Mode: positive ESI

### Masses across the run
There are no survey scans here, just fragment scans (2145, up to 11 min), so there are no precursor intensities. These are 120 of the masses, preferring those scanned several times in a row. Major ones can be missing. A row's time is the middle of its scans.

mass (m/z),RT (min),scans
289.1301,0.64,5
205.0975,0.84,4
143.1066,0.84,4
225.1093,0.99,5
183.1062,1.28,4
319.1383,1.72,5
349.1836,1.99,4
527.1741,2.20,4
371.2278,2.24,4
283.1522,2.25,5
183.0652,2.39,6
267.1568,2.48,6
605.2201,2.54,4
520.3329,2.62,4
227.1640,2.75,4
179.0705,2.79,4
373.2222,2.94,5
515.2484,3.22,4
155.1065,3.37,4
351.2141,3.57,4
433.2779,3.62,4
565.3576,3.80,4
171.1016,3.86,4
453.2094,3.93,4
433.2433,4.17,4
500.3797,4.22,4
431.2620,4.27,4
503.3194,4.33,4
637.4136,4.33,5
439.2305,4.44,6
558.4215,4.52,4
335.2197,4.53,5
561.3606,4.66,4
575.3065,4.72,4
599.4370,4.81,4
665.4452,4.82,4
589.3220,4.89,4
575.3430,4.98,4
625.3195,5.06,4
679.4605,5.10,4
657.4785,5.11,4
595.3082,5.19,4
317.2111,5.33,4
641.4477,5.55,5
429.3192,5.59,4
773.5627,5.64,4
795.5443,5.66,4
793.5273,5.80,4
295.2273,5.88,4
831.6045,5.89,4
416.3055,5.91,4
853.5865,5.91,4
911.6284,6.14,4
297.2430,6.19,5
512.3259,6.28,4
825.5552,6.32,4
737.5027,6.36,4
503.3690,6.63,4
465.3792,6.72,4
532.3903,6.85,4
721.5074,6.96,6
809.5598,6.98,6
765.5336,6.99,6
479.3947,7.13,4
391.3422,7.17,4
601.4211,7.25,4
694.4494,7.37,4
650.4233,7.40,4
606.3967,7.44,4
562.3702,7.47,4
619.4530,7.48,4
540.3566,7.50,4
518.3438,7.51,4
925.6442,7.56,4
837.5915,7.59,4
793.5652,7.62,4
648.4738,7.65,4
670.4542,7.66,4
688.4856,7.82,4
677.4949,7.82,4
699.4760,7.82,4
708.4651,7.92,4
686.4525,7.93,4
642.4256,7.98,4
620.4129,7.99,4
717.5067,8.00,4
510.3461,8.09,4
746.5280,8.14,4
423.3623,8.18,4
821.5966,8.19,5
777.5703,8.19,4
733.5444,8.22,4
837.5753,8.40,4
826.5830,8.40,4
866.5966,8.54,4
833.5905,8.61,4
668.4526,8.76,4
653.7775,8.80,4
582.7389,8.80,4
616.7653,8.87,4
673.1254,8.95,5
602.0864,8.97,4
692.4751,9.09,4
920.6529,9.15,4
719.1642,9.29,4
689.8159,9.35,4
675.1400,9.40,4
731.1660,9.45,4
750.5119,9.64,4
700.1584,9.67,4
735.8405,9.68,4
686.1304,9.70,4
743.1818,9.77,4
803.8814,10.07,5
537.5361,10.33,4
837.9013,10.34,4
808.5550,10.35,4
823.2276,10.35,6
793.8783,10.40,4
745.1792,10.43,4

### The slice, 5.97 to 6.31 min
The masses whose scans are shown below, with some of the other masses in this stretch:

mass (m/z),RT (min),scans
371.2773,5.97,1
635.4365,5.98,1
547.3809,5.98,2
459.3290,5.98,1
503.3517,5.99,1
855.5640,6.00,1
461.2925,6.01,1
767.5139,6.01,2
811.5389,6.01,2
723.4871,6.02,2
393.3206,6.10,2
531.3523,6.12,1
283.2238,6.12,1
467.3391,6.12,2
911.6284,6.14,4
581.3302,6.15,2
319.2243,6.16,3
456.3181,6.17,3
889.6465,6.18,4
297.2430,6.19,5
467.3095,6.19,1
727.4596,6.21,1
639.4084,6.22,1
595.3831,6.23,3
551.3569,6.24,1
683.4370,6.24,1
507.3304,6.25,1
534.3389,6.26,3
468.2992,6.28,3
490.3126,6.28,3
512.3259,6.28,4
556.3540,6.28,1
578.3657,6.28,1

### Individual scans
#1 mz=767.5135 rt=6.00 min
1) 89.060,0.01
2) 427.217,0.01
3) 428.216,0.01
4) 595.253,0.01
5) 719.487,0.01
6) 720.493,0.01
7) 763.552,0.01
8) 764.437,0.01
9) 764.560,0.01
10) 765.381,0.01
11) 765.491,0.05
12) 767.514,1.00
Best ion formula, uncertain: C37H76NaO14+. Another ion of the same compound would help confirm this.

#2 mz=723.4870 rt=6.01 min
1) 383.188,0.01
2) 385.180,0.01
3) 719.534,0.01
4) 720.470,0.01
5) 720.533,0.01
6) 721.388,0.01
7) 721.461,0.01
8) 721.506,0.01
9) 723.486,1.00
Composition C35H72NaO13+; not identified further. Another ion of the same compound would help confirm this.

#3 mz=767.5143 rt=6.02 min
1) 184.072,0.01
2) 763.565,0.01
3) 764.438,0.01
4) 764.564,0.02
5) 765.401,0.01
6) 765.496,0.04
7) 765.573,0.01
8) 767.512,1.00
Best ion formula, uncertain: C37H76NaO14+. Another ion of the same compound would help confirm this.

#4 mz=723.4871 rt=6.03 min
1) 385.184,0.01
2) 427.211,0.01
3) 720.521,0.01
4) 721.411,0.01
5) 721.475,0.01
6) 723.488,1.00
Best ion formula, uncertain: C35H72NaO13+. Another ion of the same compound would help confirm this.

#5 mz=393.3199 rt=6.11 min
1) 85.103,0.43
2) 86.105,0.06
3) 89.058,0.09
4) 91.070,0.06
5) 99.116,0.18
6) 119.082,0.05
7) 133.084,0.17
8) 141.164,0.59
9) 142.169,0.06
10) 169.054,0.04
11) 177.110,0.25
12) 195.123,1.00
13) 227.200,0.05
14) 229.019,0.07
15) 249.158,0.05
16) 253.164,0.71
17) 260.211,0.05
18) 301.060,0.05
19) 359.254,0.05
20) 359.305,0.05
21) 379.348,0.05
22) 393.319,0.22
Fragments with one fitting formula: 141.164 C10H21+. Ranked ion formulas (unconfirmed): C21H45O6+ 0.21. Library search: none.

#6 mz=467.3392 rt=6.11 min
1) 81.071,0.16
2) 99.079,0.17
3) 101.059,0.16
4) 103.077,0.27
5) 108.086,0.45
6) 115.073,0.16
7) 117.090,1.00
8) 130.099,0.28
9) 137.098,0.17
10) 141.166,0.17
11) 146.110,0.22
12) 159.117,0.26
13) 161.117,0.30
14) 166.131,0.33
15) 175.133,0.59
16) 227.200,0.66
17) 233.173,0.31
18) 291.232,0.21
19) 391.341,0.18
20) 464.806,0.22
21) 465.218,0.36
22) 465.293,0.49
Best ion formula, uncertain: C27H47O6+. This scan alone may not settle the call.

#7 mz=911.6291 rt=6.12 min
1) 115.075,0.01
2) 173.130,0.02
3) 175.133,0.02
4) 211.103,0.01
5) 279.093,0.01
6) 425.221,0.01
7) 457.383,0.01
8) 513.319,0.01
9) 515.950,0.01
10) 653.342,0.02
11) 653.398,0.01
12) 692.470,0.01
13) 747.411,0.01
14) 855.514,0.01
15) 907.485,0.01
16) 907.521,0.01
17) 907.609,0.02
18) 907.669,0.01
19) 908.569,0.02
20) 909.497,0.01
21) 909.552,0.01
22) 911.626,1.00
Composition C45H92NaO16+; not identified further. Another ion of the same compound would help confirm this.

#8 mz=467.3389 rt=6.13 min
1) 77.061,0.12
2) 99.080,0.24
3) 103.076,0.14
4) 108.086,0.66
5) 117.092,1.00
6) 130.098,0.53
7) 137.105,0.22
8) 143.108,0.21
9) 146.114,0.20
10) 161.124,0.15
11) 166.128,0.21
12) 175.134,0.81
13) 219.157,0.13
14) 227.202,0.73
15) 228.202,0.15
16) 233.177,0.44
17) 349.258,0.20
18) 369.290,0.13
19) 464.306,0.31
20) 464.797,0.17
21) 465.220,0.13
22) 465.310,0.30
Best ion formula, uncertain: C27H47O6+. This scan alone may not settle the call.

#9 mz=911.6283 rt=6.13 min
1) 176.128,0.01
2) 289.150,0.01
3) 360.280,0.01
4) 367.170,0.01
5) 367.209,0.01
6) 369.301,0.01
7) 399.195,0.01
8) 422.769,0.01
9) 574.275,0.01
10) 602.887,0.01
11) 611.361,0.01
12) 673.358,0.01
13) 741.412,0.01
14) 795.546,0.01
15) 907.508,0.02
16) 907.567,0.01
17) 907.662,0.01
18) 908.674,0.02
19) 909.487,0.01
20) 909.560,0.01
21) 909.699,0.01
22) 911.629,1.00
Composition C45H92NaO16+; not identified further. Another ion of the same compound would help confirm this.

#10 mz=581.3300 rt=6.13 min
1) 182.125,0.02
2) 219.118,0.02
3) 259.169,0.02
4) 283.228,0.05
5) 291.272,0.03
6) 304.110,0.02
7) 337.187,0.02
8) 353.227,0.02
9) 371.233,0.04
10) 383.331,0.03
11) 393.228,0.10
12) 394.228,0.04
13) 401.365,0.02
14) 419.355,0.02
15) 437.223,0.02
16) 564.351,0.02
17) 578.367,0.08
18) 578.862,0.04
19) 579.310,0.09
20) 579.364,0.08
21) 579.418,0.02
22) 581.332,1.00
Composition C29H50NaO10+; not identified further. This scan alone may not settle the call.

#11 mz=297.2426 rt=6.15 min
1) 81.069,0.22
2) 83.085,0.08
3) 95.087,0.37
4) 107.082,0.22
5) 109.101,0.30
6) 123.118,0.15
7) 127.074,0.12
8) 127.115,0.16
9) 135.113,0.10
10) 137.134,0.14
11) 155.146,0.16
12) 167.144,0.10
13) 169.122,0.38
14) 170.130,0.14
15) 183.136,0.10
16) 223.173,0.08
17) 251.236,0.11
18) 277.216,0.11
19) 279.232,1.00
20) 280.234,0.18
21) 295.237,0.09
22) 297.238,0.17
Composition C18H33O3+; not identified further. This scan alone may not settle the call.
Peaks:
81.069 C6H9+
83.085 C6H11+
109.101 C8H13+
169.122 C10H17O2+
251.236 C17H31O+
279.232 C18H31O2+

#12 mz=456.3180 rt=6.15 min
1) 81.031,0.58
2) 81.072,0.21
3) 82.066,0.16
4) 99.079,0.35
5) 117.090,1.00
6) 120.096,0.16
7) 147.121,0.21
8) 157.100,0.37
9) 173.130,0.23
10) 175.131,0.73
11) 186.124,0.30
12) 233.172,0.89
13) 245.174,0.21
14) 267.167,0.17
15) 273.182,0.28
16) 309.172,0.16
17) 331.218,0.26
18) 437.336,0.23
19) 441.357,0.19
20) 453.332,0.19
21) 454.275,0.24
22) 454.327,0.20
Best ion formula, uncertain: C21H46NO9+. This scan alone may not settle the call. Much of the strong signal is not assigned to this ion.

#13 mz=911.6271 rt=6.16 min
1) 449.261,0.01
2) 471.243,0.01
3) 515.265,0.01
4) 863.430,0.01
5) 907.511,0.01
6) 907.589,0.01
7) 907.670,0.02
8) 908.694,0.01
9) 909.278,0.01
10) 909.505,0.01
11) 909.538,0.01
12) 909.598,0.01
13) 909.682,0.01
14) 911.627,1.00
Composition C45H92NaO16+; not identified further. Another ion of the same compound would help confirm this.

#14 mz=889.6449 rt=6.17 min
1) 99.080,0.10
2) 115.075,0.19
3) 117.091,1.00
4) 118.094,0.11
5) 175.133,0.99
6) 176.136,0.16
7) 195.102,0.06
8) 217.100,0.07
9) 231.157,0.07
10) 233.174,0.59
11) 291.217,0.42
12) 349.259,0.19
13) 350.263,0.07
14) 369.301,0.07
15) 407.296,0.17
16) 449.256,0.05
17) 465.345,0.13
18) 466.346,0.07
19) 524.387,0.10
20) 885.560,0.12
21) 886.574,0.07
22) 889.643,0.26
[M+H]+ of C45H92O16; best candidate, uncertain: CC(O)COC(C)COC(C)COC(C)COC(C)COC(C)COC(C)COC(C)COC(C)COC(C)COC(C)COC(C)COC(C)COC(C)COC(C)CO.
Possible structures for C45H92O16 [M+H]+ (probability):
CC(O)COC(C)COC(C)COC(C)COC(C)COC(C)COC(C)COC(C)COC(C)COC(C)COC(C)COC(C)COC(C)COC(C)COC(C)CO, p=68%
none of these, p=32%
Peaks:
99.080 C6H11O+
115.075 C6H11O2+
117.091 C6H13O2+
175.133 C9H19O3+
195.102 C11H15O3+
217.100 C17H13+
233.174 C12H25O4+
291.217 C15H31O5+
349.259 C18H37O6+
369.301 C22H41O4+
407.296 C28H39O2+
889.643 precursor

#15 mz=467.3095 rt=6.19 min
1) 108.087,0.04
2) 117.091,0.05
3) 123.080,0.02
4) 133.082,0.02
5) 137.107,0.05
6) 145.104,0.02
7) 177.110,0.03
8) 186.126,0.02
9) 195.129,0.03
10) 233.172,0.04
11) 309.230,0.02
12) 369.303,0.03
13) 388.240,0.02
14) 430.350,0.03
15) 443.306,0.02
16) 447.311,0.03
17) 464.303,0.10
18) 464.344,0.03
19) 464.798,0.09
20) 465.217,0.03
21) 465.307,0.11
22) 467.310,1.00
Fragments with one fitting formula: 137.107 C8H13N2+, 117.091 C6H13O2+. No formula scored well. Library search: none.

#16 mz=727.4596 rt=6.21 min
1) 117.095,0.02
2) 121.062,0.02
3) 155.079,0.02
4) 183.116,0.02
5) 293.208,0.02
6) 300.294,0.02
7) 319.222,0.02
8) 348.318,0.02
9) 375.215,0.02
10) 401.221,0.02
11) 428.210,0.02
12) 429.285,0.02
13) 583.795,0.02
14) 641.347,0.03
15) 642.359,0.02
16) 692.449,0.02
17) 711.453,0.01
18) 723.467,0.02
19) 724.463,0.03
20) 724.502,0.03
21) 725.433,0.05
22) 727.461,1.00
Best ion formula, uncertain: C39H67O12+. This scan alone may not settle the call.

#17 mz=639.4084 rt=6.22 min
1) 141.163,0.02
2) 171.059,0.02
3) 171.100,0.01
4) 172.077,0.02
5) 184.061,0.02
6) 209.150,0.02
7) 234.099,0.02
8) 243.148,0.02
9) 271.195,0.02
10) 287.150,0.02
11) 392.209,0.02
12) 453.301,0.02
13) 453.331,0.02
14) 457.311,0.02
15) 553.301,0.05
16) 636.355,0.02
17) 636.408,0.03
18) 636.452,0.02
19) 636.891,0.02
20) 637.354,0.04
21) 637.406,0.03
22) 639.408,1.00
Best ion formula, uncertain: C33H60NaO10+. This scan alone may not settle the call.

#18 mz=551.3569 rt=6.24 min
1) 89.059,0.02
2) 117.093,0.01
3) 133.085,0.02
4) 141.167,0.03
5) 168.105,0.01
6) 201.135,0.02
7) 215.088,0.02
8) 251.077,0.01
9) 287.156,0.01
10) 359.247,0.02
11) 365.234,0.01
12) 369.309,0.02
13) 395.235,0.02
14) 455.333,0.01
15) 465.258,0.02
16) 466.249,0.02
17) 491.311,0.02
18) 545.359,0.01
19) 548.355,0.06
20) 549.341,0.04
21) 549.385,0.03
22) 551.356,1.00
Fragments with one fitting formula: 89.059 C4H9O2+. Often a marker: 89.059 (polyethylene glycol unit); isomers are possible. No formula scored well. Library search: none.

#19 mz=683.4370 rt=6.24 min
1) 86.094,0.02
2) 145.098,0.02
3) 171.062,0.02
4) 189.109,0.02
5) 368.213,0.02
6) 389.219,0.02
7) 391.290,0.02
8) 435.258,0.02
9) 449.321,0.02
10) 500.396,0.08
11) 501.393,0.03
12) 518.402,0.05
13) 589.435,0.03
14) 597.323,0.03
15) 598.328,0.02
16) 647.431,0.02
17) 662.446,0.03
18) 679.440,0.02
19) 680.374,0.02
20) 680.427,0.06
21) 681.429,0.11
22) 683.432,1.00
Best ion formula, uncertain: C37H63O11+. This scan alone may not settle the call.

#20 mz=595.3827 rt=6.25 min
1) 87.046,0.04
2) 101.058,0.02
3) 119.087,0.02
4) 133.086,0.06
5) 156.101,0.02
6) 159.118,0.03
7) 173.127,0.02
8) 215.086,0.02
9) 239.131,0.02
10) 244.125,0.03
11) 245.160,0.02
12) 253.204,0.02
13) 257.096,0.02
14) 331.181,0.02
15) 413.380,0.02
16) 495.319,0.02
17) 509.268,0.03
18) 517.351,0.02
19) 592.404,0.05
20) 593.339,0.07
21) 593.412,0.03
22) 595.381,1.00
Best ion formula, uncertain: C33H55O9+. This scan alone may not settle the call.

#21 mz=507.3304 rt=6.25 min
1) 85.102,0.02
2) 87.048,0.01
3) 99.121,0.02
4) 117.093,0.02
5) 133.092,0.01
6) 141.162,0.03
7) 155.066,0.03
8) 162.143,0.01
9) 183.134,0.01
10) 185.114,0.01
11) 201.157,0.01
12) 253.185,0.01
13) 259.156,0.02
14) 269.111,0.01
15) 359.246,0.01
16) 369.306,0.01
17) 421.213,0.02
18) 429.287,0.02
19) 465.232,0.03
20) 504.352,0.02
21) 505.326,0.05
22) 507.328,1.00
Best ion formula, uncertain: C29H47O7+. This scan alone may not settle the call.

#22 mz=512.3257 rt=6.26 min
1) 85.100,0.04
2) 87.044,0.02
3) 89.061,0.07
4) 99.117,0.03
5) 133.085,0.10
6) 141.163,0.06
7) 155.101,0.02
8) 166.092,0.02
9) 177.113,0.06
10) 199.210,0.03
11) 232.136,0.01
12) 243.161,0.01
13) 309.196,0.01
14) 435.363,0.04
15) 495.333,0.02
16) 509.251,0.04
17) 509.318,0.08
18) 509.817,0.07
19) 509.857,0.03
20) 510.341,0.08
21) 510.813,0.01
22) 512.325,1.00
Fragments with one fitting formula: 141.163 C10H21+, 99.117 C7H15+, 87.044 C4H7O2+. No formula scored well. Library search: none.

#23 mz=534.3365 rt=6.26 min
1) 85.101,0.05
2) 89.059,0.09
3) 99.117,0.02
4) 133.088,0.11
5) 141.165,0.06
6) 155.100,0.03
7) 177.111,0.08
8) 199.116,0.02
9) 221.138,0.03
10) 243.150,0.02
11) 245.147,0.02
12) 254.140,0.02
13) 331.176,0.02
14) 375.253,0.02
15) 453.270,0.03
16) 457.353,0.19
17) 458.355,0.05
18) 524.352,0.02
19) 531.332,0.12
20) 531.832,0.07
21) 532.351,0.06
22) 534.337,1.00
Fragments with one fitting formula: 89.059 C4H9O2+, 85.101 C6H13+. Often a marker: 89.059 (polyethylene glycol unit); isomers are possible. No formula scored well. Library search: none.

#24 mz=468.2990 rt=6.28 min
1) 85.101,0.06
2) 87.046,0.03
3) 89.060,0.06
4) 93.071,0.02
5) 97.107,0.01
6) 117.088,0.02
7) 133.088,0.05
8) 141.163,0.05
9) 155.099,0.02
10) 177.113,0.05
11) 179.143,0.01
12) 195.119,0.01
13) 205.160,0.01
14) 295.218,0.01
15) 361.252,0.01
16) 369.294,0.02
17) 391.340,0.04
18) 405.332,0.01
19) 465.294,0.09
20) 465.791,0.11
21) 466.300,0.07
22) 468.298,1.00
Fragments with one fitting formula: 89.060 C4H9O2+, 85.101 C6H13+. Often a marker: 89.060 (polyethylene glycol unit); isomers are possible. No formula scored well. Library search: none.

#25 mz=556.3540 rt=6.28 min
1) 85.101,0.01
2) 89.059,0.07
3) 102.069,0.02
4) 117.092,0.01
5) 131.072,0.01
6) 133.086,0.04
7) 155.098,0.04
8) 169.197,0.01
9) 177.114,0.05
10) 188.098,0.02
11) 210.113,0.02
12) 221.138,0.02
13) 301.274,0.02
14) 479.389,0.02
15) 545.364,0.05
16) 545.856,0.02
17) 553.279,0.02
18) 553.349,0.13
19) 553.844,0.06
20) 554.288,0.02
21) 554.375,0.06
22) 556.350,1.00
Fragments with one fitting formula: 133.086 C6H13O3+, 89.059 C4H9O2+, 85.101 C6H13+. Often a marker: 133.086 (polyethylene glycol unit), 89.059 (polyethylene glycol unit); isomers are possible. No formula scored well. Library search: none.

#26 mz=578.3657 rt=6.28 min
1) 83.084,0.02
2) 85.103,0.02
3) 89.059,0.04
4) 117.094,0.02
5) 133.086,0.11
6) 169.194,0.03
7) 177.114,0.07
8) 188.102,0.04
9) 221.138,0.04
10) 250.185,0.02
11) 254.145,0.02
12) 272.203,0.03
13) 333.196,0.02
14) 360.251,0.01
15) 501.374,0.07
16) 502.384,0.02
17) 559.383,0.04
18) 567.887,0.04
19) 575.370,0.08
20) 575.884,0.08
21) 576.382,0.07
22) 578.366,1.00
Fragments with one fitting formula: 169.194 C12H25+, 133.086 C6H13O3+. Often a marker: 133.086 (polyethylene glycol unit); isomers are possible. No formula scored well. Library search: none.

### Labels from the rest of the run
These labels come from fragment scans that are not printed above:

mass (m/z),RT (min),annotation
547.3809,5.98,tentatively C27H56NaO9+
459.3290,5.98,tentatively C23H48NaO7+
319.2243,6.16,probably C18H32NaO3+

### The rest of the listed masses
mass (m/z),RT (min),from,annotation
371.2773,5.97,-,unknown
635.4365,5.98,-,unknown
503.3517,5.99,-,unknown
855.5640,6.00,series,"probably an ethoxylated polymer, in a series 44.026 Da apart in neutral mass"
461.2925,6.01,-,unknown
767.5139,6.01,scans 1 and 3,"tentatively C37H76NaO14+, in a PEG-type series, so probably a contaminant"
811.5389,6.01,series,"probably an ethoxylated polymer, in a series 44.026 Da apart in neutral mass"
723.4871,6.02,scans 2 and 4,"probably C35H72NaO13+, in a PEG-type series, so probably a contaminant"
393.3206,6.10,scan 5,unknown
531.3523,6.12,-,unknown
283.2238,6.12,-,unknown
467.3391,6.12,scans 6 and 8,tentatively C27H47O6+
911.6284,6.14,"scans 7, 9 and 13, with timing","probably [M+Na]+ of the molecule that gives 889.6465 (C45H92O16), usually a lab contaminant"
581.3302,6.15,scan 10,probably C29H50NaO10+
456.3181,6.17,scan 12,tentatively C21H46NO9+ (the spectrum may be mixed)
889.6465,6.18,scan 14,"tentatively CC(O)COC(C)COC(C)COC(C)COC(C)COC(C)COC(C)COC(C)COC(C)COC(C)COC(C)COC(C)COC(C)COC(C)COC(C)CO, C45H92O16 [M+H]+, usually a lab contaminant"
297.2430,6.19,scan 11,probably C18H33O3+
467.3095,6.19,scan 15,unknown
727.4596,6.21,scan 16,tentatively C39H67O12+
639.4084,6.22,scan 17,"tentatively C33H60NaO10+, in a PEG-type series, so probably a contaminant"
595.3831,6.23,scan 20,"tentatively C33H55O9+, in a PEG-type series, so probably a contaminant"
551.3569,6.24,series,"probably an ethoxylated polymer, in a series 44.026 Da apart in neutral mass"
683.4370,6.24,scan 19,"tentatively C37H63O11+, in a PEG-type series, so probably a contaminant"
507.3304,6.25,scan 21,"tentatively C29H47O7+, in a PEG-type series, so probably a contaminant"
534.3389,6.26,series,"probably an ethoxylated polymer, in a series 44.026 Da apart in neutral mass"
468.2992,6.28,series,"probably an ethoxylated polymer, in a series 44.026 Da apart in neutral mass"
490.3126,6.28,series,"probably an ethoxylated polymer, in a series 44.026 Da apart in neutral mass"
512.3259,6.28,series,"probably an ethoxylated polymer, in a series 44.026 Da apart in neutral mass"
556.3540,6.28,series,"probably an ethoxylated polymer, in a series 44.026 Da apart in neutral mass"
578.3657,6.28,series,"probably an ethoxylated polymer, in a series 44.026 Da apart in neutral mass"

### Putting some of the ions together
- At 6.18 min, 2 masses probably come from one molecule, tentatively CC(O)COC(C)COC(C)COC(C)COC(C)COC(C)COC(C)COC(C)COC(C)COC(C)COC(C)COC(C)COC(C)COC(C)COC(C)CO (C45H92O16), usually a lab contaminant: 889.6465 [M+H]+ and 911.6284 [M+Na]+.